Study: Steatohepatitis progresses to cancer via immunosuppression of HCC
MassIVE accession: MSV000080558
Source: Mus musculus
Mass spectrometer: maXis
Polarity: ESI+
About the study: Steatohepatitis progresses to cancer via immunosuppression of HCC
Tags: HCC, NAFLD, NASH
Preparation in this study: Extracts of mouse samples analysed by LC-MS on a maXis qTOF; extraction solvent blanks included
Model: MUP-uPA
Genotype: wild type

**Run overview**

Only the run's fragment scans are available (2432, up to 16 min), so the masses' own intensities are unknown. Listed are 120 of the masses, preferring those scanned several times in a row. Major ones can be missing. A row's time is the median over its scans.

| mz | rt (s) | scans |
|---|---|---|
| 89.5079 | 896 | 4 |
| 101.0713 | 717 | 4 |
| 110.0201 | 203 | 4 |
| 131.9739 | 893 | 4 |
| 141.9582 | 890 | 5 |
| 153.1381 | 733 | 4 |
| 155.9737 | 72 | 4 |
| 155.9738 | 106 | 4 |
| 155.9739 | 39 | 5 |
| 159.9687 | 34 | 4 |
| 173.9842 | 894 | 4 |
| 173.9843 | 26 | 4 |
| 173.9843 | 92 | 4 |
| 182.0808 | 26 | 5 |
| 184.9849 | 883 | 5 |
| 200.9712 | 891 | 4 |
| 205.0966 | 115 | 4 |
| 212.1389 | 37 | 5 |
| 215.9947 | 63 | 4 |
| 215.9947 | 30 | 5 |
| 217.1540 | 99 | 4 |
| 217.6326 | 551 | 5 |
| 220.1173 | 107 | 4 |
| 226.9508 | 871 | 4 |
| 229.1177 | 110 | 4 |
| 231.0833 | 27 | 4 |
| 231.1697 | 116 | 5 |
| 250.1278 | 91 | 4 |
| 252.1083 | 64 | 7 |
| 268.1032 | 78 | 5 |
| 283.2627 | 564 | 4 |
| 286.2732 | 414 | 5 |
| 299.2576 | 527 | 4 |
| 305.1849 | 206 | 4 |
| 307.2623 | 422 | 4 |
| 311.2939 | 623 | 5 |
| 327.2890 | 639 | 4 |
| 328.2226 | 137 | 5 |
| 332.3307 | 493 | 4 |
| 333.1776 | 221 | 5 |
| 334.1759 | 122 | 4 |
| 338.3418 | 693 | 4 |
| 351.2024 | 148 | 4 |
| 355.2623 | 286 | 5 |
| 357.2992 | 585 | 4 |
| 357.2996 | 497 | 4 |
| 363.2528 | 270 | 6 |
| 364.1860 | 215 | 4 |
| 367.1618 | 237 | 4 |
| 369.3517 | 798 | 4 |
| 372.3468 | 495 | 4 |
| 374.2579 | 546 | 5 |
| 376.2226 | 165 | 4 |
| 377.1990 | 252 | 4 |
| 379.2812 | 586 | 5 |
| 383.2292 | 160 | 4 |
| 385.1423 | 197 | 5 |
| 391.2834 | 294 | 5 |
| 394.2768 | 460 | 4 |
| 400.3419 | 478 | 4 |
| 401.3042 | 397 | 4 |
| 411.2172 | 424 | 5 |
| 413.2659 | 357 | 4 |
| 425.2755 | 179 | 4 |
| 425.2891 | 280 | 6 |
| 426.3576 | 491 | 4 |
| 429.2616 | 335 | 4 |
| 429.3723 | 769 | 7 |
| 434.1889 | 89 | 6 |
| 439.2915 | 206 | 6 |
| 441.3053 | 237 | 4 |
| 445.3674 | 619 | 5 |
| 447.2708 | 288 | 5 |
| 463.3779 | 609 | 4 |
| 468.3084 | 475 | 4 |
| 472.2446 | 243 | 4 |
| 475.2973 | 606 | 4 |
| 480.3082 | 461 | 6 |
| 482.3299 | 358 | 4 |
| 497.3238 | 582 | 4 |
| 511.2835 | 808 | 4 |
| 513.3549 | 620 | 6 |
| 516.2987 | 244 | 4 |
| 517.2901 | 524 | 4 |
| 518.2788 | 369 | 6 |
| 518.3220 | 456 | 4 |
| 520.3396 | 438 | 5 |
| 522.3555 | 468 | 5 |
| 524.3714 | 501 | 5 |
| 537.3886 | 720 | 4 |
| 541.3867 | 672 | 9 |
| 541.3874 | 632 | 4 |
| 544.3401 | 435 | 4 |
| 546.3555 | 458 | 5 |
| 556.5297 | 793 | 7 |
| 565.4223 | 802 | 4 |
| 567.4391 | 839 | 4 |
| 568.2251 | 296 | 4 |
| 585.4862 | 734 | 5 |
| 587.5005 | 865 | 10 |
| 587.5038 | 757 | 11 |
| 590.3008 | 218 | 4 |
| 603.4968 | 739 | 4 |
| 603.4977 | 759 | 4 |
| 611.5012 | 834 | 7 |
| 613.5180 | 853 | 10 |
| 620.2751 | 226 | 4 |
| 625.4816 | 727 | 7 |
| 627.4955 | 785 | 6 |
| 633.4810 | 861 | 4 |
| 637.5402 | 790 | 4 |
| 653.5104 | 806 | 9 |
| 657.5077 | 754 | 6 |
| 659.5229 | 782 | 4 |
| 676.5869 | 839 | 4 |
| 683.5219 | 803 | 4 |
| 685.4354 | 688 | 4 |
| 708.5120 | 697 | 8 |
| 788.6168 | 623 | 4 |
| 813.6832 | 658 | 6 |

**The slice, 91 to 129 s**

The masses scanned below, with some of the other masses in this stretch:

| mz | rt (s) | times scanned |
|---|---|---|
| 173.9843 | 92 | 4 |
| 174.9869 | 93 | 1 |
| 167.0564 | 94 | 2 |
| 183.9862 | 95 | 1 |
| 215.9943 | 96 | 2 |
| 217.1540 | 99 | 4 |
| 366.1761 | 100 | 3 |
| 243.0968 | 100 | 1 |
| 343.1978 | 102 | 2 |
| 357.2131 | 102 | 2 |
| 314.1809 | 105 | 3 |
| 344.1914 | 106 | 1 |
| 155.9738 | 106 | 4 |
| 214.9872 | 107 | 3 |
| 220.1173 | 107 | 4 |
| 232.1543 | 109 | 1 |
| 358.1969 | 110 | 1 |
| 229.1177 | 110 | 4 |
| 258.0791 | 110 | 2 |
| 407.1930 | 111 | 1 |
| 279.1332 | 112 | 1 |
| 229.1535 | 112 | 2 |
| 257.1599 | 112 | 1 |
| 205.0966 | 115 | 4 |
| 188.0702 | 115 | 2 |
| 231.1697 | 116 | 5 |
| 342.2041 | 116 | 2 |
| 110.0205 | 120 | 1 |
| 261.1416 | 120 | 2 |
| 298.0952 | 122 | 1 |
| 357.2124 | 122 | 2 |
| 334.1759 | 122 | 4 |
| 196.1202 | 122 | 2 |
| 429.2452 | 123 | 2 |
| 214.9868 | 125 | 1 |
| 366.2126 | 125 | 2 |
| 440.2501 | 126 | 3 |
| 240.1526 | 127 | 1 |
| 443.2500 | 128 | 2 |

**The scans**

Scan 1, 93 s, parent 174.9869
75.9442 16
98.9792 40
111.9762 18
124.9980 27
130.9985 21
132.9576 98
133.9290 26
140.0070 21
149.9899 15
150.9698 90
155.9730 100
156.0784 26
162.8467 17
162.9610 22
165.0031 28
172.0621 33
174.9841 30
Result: Reads as inorganic or metal-containing ion. Confidence 0.65.

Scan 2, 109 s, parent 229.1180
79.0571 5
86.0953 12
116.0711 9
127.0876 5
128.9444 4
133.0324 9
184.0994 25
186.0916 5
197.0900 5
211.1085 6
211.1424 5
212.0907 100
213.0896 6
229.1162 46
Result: Likely formula C10H16N2O4 ([M+H]+, ion C10H17N2O4+). This scan alone may not settle the call. Confidence 0.92.
Ranked candidates for C10H16N2O4 [M+H]+:
NC(=O)CCCC(=O)N1CCCC1C(=O)O (in silico): 0.18
something else: 0.82
Fragment ions:
229.1162 precursor
212.0907 C10H14NO4+ loss of NH3
211.1085 C10H15N2O3+ loss of H2O
116.0711 C5H10NO2+

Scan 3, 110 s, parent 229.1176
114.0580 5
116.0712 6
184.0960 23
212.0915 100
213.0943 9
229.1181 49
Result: Likely formula C10H16N2O4 ([M+H]+, ion C10H17N2O4+). This scan alone may not settle the call. Confidence 0.92.
Ranked candidates for C10H16N2O4 [M+H]+:
NC(=O)CCCC(=O)N1CCCC1C(=O)O (in silico): 0.18
something else: 0.82
Fragment ions:
229.1181 precursor
212.0915 C10H14NO4+ loss of NH3
184.0960 C9H14NO3+ loss of CH3NO
116.0712 C5H10NO2+

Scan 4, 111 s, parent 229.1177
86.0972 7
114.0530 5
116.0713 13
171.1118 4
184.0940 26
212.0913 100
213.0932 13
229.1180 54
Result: Likely formula C10H16N2O4 ([M+H]+, ion C10H17N2O4+). This scan alone may not settle the call. Confidence 0.92.
Ranked candidates for C10H16N2O4 [M+H]+:
NC(=O)CCCC(=O)N1CCCC1C(=O)O (in silico): 0.18
something else: 0.82
Fragment ions:
229.1180 precursor
212.0913 C10H14NO4+ loss of NH3
116.0713 C5H10NO2+
86.0972 C5H12N+

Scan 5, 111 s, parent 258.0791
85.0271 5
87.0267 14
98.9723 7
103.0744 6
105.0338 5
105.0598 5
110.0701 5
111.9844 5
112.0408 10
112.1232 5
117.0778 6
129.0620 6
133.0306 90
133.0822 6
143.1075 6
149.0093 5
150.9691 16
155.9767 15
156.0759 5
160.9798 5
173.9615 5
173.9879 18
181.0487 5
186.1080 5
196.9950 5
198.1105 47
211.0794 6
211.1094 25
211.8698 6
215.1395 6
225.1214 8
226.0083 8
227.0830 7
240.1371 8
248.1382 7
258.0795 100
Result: Low-mass fragments fit 143.1075 C8H15O2+.

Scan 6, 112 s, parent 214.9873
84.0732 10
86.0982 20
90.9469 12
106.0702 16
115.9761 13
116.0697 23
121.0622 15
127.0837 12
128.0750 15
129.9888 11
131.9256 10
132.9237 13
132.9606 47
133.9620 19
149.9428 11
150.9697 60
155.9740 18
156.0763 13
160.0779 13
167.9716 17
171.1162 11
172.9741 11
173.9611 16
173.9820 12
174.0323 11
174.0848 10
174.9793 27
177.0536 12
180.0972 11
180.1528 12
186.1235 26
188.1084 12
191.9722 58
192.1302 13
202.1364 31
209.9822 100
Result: Reads as inorganic or metal-containing ion. This scan alone may not settle the call. Confidence 0.78.

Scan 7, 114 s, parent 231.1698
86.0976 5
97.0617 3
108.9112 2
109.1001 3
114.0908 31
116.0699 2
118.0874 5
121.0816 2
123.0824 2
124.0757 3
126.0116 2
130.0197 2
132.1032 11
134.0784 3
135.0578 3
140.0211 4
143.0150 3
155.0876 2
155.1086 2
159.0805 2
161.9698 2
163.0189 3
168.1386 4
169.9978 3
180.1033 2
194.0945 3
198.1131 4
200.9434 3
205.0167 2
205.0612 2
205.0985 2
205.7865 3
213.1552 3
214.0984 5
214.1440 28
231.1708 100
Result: Likely formula C11H22N2O3 ([M+H]+, ion C11H23N2O3+). Confidence 0.83.
Fragment ions:
231.1708 precursor
214.1440 C11H20NO3+ loss of NH3
168.1386 C10H18NO+ loss of CH5NO2
124.0757 C7H10NO+
116.0699 C5H10NO2+
114.0908 C6H12NO+

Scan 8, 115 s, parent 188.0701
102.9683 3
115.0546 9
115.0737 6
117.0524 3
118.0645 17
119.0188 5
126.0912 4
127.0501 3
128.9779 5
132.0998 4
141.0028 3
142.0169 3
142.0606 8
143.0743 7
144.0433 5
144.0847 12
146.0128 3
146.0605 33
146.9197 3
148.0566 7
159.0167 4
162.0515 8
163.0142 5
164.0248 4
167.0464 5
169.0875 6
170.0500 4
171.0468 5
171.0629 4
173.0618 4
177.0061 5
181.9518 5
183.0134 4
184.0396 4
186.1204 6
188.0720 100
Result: Composition C11H10NO2+; not identified further.

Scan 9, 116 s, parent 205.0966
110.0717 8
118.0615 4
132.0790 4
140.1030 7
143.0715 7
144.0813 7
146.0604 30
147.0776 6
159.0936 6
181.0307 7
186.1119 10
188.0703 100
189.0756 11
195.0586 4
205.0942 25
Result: Likely Tryptophan, NC(Cc1c[nH]c2ccccc12)C(=O)O (C11H12N2O2, [M+H]+). This scan alone may not settle the call. Confidence 0.81.
Ranked candidates for C11H12N2O2 [M+H]+:
Tryptophan, NC(Cc1c[nH]c2ccccc12)C(=O)O: 0.81
something else: 0.19
Fragment ions:
188.0703 C11H10NO2+ loss of NH3
146.0604 C9H8NO+ loss of C2H5NO
144.0813 C10H10N+ loss of CH3NO2

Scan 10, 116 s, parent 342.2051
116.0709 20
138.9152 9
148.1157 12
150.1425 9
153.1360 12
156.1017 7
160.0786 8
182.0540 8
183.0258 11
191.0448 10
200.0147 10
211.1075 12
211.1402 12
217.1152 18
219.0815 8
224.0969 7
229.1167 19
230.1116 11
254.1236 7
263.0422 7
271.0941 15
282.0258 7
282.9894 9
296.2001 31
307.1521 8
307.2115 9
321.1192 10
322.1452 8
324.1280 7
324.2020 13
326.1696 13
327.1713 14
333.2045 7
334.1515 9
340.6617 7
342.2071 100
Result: Precursor loses CH2O2 to 296.2001. Low-mass fragments fit 116.0709 C5H10NO2+.

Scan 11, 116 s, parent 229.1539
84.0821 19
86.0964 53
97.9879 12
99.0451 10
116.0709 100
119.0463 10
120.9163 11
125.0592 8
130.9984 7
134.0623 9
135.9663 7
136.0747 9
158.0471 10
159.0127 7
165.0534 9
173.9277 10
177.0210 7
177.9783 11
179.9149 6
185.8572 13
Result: Low-mass fragments fit 116.0709 C5H10NO2+, 86.0964 C5H12N+. Possible markers: 86.0964 (leucine or isoleucine immonium). Candidate ion formulas, none certain: C11H21N2O3+ 0.14.

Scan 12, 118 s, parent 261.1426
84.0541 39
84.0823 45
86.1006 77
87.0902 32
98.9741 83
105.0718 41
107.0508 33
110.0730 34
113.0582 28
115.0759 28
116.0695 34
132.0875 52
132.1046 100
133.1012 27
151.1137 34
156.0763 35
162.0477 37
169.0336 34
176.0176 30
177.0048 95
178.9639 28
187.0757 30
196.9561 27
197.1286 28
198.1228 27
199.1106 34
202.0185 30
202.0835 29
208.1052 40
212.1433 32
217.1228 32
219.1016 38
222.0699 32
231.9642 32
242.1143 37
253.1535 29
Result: Low-mass fragments fit 133.1012 C10H13+.

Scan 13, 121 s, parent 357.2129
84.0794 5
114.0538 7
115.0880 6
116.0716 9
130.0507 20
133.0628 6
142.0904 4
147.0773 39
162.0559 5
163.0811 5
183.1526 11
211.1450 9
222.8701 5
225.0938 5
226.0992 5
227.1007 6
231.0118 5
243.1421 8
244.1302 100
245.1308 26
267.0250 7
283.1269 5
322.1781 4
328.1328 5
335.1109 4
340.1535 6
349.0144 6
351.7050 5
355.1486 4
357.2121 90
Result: Tentative composition C16H29N4O5+. Confidence 0.58.
Ranked candidates for C16H28N4O5 [M+H]+:
Ile-Pro-Gln, CCC(C)C(N)C(=O)N1CCCC1C(=O)NC(CCC(N)=O)C(=O)O: 0.21
Leu-Pro-Gln, CC(C)CC(N)C(=O)N1CCCC1C(=O)NC(CCC(N)=O)C(=O)O: 0.07
something else: 0.72
Fragment ions:
357.2121 precursor
244.1302 C10H18N3O4+
211.1450 C11H19N2O2+
162.0559 C9H8NO2+
147.0773 C5H11N2O3+
130.0507 C5H8NO3+
116.0716 C5H10NO2+

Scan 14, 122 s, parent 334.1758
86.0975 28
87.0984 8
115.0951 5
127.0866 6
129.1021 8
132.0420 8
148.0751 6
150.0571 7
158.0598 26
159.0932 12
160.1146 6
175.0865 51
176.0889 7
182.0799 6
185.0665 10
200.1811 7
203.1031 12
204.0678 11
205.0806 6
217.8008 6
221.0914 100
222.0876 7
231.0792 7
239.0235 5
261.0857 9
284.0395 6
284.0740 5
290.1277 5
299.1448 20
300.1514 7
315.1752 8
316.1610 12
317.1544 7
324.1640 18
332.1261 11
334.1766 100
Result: Likely formula C17H23N3O4 ([M+H]+, ion C17H24N3O4+). Confidence 0.83.
Fragment ions:
334.1766 precursor
261.0857 C13H13N2O4+ loss of C4H11N
222.0876 C10H12N3O3+
221.0914 C11H13N2O3+
204.0678 C14H8N2+•
203.1031 C8H15N2O4+
175.0865 C10H11N2O+
158.0598 C10H8NO+
148.0751 C9H10NO+
129.1021 C6H13N2O+
127.0866 C6H11N2O+

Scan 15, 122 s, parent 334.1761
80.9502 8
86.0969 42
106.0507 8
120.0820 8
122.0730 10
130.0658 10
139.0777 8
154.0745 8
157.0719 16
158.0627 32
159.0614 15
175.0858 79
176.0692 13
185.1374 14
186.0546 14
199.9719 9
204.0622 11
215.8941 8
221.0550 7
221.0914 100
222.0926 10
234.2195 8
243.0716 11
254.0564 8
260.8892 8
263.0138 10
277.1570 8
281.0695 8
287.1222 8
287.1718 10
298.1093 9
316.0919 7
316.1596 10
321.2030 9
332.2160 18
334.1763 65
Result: Tentative composition C17H24N3O4+. Confidence 0.59.
Fragment ions:
334.1763 precursor
221.0914 C11H13N2O3+
221.0550 C10H9N2O4+
186.0546 C11H8NO2+
175.0858 C10H11N2O+
130.0658 C9H8N+
122.0730 C8H10O+•
106.0507 C3H8NO3+
86.0969 C5H12N+

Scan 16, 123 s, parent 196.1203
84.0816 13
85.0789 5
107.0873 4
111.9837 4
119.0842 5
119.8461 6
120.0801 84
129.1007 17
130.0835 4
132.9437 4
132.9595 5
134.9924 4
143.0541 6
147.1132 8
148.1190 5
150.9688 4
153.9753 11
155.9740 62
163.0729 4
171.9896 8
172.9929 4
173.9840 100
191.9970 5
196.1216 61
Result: Low-mass fragments fit 120.0801 C8H10N+. Possible markers: 120.0801 (phenylalanine immonium).

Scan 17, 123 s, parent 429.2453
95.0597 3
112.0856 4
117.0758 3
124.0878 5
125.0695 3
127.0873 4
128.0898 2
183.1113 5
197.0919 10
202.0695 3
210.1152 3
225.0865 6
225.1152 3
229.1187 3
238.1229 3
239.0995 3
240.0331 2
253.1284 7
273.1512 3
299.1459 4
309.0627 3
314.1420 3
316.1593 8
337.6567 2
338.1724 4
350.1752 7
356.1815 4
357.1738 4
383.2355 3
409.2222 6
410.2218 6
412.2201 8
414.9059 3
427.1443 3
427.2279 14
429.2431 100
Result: Precursor loses NH3 to 412.2201. Low-mass fragments fit 127.0873 C6H11N2O+, 95.0597 C5H7N2+. Candidate ion formulas, none certain: C18H33N6O6+ 0.28; C17H37N2O10+ 0.14.

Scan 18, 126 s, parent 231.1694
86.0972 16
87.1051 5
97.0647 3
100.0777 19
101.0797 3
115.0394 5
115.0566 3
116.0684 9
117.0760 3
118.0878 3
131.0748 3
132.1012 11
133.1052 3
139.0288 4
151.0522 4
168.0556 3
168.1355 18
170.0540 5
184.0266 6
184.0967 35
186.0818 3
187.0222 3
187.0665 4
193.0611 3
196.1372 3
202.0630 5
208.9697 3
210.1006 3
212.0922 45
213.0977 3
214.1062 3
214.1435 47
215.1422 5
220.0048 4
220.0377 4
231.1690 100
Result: Composition C11H23N2O3+; not identified further. This scan alone may not settle the call.

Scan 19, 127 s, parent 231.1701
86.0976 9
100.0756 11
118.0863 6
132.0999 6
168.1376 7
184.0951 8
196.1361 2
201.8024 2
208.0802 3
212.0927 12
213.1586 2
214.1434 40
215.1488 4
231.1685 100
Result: Precursor loses NH3 to 214.1434. Low-mass fragments fit 118.0863 C5H12NO2+.

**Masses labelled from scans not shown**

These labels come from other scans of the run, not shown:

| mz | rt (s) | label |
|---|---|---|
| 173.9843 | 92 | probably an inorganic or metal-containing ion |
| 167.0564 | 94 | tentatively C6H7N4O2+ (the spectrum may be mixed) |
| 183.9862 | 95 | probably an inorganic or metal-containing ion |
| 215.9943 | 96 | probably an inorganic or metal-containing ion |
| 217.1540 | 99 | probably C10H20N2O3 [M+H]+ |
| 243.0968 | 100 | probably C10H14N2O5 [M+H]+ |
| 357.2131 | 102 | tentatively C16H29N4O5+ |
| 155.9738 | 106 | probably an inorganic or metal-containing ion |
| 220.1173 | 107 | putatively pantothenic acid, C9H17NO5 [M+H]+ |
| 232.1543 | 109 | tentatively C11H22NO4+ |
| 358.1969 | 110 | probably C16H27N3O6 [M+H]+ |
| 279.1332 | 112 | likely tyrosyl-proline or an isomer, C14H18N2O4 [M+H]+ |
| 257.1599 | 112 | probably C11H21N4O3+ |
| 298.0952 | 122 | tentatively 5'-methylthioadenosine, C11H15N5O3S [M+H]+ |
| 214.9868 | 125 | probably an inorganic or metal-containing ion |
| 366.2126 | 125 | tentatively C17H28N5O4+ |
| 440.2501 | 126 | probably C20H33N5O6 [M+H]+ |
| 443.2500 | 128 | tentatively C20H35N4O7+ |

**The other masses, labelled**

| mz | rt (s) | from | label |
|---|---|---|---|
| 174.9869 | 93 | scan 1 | probably an inorganic or metal-containing ion |
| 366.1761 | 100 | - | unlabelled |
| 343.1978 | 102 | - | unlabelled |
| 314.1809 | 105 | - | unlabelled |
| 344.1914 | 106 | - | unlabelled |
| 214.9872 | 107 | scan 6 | probably an inorganic or metal-containing ion |
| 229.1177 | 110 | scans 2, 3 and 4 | probably C10H16N2O4 [M+H]+ |
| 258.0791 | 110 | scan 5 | unlabelled |
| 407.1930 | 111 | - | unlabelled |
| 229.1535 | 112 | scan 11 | unlabelled |
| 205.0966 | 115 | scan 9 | likely Tryptophan, C11H12N2O2 [M+H]+ |
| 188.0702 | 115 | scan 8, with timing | probably [M+H-NH3]+ of the molecule that gives 205.0966 (likely Tryptophan) |
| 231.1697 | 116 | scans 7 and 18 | probably C11H22N2O3 [M+H]+ |
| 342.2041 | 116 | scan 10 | unlabelled |
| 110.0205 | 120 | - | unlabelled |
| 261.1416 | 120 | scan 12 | unlabelled |
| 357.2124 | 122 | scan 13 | tentatively C16H29N4O5+ |
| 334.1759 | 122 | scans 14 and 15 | probably C17H23N3O4 [M+H]+ |
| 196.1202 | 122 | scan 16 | unlabelled |
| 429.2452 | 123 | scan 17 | unlabelled |
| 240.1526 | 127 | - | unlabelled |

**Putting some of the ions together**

- At 115 s, 2 masses probably come from one molecule, likely Tryptophan (C11H12N2O2): 205.0966 [M+H]+ and 188.0702 [M+H-NH3]+.